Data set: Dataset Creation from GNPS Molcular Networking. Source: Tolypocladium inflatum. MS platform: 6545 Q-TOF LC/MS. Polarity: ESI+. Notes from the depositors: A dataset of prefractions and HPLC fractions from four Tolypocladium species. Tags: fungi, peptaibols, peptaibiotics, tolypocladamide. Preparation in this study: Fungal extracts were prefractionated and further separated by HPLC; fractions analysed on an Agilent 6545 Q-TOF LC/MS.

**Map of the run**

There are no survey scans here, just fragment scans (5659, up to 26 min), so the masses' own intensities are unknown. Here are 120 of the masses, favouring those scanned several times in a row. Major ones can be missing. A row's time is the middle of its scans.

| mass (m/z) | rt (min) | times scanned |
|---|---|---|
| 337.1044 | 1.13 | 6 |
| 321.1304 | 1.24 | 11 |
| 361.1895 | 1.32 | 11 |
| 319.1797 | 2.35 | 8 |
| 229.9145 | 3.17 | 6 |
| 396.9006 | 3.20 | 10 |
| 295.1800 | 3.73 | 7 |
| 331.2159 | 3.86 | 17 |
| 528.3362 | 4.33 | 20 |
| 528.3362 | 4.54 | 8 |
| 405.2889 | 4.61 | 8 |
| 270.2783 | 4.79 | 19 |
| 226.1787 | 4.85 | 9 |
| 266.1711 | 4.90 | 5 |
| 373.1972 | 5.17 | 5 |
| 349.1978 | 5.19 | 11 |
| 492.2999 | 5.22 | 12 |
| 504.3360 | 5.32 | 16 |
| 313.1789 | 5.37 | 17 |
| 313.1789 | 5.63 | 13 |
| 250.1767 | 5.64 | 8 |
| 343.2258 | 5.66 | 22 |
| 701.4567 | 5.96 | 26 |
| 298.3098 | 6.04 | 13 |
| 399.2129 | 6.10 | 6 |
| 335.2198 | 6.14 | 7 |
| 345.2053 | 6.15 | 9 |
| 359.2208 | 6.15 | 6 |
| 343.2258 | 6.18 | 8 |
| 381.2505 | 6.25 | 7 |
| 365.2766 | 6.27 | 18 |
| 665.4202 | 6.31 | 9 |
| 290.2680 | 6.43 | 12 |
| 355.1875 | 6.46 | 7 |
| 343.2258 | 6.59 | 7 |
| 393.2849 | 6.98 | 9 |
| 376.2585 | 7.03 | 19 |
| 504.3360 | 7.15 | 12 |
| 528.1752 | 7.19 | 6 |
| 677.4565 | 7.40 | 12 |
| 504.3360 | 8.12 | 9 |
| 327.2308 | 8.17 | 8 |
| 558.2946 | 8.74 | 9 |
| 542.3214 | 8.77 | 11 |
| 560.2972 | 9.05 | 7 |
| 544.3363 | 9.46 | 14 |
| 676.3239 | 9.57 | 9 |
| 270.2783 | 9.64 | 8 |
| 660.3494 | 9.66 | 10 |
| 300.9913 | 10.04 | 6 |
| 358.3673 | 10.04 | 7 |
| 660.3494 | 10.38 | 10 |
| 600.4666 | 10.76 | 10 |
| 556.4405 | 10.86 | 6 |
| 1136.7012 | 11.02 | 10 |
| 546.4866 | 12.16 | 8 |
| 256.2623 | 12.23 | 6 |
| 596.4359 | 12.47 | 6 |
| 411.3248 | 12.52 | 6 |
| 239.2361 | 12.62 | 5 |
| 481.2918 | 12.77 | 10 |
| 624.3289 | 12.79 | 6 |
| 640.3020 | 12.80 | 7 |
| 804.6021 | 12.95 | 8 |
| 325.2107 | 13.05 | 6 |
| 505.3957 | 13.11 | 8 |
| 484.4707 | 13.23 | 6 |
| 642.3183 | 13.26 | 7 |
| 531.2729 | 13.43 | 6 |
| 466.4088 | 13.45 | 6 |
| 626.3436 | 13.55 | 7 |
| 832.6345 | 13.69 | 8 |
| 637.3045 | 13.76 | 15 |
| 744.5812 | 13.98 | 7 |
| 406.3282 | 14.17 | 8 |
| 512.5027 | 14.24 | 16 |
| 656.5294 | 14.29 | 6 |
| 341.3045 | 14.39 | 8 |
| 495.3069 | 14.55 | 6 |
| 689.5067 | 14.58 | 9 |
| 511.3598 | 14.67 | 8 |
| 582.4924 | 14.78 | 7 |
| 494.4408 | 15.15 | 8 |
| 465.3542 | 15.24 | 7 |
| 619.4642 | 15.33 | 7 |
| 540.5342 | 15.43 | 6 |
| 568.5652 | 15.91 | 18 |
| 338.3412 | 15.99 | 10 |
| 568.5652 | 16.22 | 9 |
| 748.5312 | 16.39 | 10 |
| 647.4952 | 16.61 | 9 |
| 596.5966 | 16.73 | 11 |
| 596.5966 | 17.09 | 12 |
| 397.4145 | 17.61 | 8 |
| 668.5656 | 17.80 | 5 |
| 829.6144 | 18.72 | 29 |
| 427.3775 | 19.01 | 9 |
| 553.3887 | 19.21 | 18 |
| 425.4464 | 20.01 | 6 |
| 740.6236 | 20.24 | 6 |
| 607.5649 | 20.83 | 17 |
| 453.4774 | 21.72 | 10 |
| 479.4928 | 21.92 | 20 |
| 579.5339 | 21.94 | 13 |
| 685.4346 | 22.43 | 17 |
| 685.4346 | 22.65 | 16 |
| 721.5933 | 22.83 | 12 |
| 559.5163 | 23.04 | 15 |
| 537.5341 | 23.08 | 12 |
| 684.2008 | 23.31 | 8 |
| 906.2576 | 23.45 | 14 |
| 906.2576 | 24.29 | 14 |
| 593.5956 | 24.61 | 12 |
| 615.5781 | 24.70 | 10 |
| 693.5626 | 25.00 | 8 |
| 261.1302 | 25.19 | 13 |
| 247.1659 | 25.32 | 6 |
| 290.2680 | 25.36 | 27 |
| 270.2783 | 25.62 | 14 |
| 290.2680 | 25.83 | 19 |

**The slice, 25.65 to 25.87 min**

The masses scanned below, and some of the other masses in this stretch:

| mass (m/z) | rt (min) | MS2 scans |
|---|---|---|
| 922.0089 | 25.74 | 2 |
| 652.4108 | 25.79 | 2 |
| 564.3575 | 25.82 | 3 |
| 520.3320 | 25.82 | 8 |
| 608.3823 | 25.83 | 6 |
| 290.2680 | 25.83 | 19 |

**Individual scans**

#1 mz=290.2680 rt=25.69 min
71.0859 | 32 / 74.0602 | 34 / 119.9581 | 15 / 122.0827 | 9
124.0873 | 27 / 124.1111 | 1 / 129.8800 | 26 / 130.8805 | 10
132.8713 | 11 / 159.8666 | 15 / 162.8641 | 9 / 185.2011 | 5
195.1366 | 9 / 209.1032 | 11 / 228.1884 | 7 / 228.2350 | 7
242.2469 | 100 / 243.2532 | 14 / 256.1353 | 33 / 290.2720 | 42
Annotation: Likely formula C16H35NO3 ([M+H]+, ion C16H36NO3+).

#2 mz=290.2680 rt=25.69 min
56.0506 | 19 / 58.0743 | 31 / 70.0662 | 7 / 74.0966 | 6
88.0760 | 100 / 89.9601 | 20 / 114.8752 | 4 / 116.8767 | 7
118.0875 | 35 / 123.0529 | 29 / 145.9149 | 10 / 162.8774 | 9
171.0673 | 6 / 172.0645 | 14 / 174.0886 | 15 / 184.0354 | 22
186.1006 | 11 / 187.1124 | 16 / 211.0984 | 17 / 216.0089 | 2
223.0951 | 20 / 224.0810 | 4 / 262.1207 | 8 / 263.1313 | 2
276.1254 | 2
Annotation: Tentative composition C16H36NO3+. Some main peaks are unassigned, so the spectrum may be mixed.

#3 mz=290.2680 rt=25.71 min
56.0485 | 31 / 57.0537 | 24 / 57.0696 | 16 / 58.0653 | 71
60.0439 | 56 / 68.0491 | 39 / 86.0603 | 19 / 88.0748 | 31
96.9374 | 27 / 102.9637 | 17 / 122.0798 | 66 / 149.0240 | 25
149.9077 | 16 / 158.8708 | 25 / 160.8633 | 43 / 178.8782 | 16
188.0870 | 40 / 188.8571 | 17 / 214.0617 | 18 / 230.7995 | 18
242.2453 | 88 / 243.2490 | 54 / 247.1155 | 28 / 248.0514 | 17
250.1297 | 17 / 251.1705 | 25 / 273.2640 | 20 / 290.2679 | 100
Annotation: Tentative composition C16H36NO3+. This scan alone may not settle the call. Some main peaks are unassigned, so the spectrum may be mixed.

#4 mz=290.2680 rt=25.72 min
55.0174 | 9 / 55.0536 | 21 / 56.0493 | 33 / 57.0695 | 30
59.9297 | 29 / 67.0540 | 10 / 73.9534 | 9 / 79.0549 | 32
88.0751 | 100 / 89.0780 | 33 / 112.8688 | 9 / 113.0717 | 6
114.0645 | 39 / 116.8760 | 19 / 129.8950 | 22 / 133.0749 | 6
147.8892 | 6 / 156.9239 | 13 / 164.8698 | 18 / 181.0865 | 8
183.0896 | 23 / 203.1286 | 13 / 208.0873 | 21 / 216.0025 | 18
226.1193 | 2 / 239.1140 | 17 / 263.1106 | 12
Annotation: Tentative composition C16H36NO3+. Some main peaks are unassigned, so the spectrum may be mixed.

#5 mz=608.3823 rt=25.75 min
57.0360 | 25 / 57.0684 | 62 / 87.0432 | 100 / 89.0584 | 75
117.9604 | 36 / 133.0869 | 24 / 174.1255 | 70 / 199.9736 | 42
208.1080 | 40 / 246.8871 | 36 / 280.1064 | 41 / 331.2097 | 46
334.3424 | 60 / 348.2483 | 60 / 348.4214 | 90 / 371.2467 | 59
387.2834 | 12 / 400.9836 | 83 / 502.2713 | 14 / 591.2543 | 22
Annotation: Tentative composition C26H58NO14+. This scan alone may not settle the call.

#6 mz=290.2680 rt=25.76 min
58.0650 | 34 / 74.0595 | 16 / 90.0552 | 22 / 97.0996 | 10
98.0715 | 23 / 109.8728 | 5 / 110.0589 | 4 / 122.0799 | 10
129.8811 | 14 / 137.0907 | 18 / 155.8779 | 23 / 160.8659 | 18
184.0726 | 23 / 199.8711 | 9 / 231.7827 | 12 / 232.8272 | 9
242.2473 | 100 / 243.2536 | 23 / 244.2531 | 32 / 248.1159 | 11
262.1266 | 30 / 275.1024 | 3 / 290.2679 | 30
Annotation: Likely formula C16H35NO3 ([M+H]+, ion C16H36NO3+).

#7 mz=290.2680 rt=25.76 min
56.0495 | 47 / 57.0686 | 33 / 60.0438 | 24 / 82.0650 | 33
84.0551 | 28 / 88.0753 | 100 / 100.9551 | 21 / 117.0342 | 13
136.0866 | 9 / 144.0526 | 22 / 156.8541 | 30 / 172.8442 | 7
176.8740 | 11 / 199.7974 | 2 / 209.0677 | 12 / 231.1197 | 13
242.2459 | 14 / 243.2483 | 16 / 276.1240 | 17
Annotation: Tentative composition C16H36NO3+.

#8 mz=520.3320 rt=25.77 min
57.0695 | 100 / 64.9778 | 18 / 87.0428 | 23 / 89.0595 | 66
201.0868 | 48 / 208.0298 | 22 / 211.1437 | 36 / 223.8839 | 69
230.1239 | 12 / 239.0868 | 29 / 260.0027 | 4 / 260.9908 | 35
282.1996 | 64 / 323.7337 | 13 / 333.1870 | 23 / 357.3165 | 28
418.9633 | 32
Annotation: Tentative composition C22H50NO12+. This scan alone may not settle the call.

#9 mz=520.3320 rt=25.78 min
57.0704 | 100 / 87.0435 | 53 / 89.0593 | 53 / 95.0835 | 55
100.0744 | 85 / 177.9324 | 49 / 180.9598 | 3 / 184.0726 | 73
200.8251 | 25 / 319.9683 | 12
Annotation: Low-mass fragments fit 89.0593 C4H9O2+, 57.0704 C4H9+. No formula scored well. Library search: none.

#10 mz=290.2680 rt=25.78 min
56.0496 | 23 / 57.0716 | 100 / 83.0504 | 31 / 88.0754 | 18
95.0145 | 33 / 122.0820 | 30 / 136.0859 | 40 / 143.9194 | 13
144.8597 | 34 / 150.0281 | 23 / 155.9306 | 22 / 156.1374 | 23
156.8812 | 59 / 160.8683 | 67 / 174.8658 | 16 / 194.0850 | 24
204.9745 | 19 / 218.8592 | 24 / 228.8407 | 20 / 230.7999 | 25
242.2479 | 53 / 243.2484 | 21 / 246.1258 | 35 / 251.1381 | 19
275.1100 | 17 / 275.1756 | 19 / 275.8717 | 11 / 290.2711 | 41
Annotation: Tentative composition C16H36NO3+. Some main peaks are unassigned, so the spectrum may be mixed.

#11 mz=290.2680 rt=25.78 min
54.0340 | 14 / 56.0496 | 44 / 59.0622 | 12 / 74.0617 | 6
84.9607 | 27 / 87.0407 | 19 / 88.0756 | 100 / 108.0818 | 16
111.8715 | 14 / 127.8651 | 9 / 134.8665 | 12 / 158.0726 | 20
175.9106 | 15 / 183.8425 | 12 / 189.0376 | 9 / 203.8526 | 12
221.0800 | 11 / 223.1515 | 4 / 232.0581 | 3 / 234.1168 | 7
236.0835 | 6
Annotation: Tentative composition C16H36NO3+.
Fragment ions:
54.0340 = C3H4N+
56.0496 = C3H6N+
88.0756 = C4H10NO+
108.0818 = C7H10N+

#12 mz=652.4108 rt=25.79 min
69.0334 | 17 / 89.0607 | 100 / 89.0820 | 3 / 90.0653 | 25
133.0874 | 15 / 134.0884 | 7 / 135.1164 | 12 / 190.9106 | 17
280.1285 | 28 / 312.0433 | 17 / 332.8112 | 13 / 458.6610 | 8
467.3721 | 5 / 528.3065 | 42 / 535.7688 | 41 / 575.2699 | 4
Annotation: Likely HO-PEG14-OH, OCCOCCOCCOCCOCCOCCOCCOCCOCCOCCOCCOCCOCCOCCO (C28H58O15, [M+NH4]+).

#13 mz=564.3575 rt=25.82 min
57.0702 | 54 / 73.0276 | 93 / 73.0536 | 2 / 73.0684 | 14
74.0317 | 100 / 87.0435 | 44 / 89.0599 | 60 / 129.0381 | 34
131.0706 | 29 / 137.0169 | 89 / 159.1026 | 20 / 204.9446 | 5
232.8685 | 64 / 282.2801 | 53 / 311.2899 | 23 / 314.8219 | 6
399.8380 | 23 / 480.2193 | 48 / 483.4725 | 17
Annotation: Tentative composition C24H54NO13+. This scan alone may not settle the call.

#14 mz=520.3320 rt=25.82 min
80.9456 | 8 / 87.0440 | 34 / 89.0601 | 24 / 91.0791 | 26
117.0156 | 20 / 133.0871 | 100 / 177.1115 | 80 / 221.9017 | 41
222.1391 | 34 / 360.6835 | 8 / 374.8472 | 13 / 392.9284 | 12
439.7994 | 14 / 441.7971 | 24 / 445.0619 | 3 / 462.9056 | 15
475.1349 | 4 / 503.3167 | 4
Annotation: Tentative composition C22H50NO12+.

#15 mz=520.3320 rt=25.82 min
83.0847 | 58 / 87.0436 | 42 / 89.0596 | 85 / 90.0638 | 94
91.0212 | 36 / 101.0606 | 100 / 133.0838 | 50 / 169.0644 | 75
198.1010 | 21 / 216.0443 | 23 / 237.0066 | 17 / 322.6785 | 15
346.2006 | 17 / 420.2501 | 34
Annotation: Likely undecaethylene glycol, OCCOCCOCCOCCOCCOCCOCCOCCOCCOCCOCCO (C22H46O12, [M+NH4]+).
Possible structures for C22H46O12 [M+NH4]+ (probability):
undecaethylene glycol, OCCOCCOCCOCCOCCOCCOCCOCCOCCOCCOCCO (0.85)
not listed (0.15)
Fragment ions:
83.0847 = C6H11+
87.0436 = C4H7O2+
89.0596 = C4H9O2+ (*CCOCCO)
101.0606 = C5H9O2+
169.0644 = C12H9O+

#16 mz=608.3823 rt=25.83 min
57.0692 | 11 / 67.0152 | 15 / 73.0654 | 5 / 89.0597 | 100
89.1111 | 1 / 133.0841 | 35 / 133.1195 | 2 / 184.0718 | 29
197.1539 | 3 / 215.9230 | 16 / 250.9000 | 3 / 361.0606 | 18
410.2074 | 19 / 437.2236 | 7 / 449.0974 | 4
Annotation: Tentative composition C26H58NO14+. This scan alone may not settle the call.

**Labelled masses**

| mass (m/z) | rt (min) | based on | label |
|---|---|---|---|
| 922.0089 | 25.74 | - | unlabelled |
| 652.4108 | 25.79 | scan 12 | likely HO-PEG14-OH, C28H58O15 [M+NH4]+, usually a lab contaminant |
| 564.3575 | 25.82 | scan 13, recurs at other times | tentatively C24H54NO13+ (perhaps background, or a peak's tail) |
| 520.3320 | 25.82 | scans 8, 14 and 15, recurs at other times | likely undecaethylene glycol, C22H46O12 [M+NH4]+, usually a lab contaminant (perhaps background, or a peak's tail) |
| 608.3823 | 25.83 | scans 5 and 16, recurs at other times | tentatively C26H58NO14+ (perhaps background, or a peak's tail) |
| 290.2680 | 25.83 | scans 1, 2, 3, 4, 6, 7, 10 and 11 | probably C16H35NO3 [M+H]+ |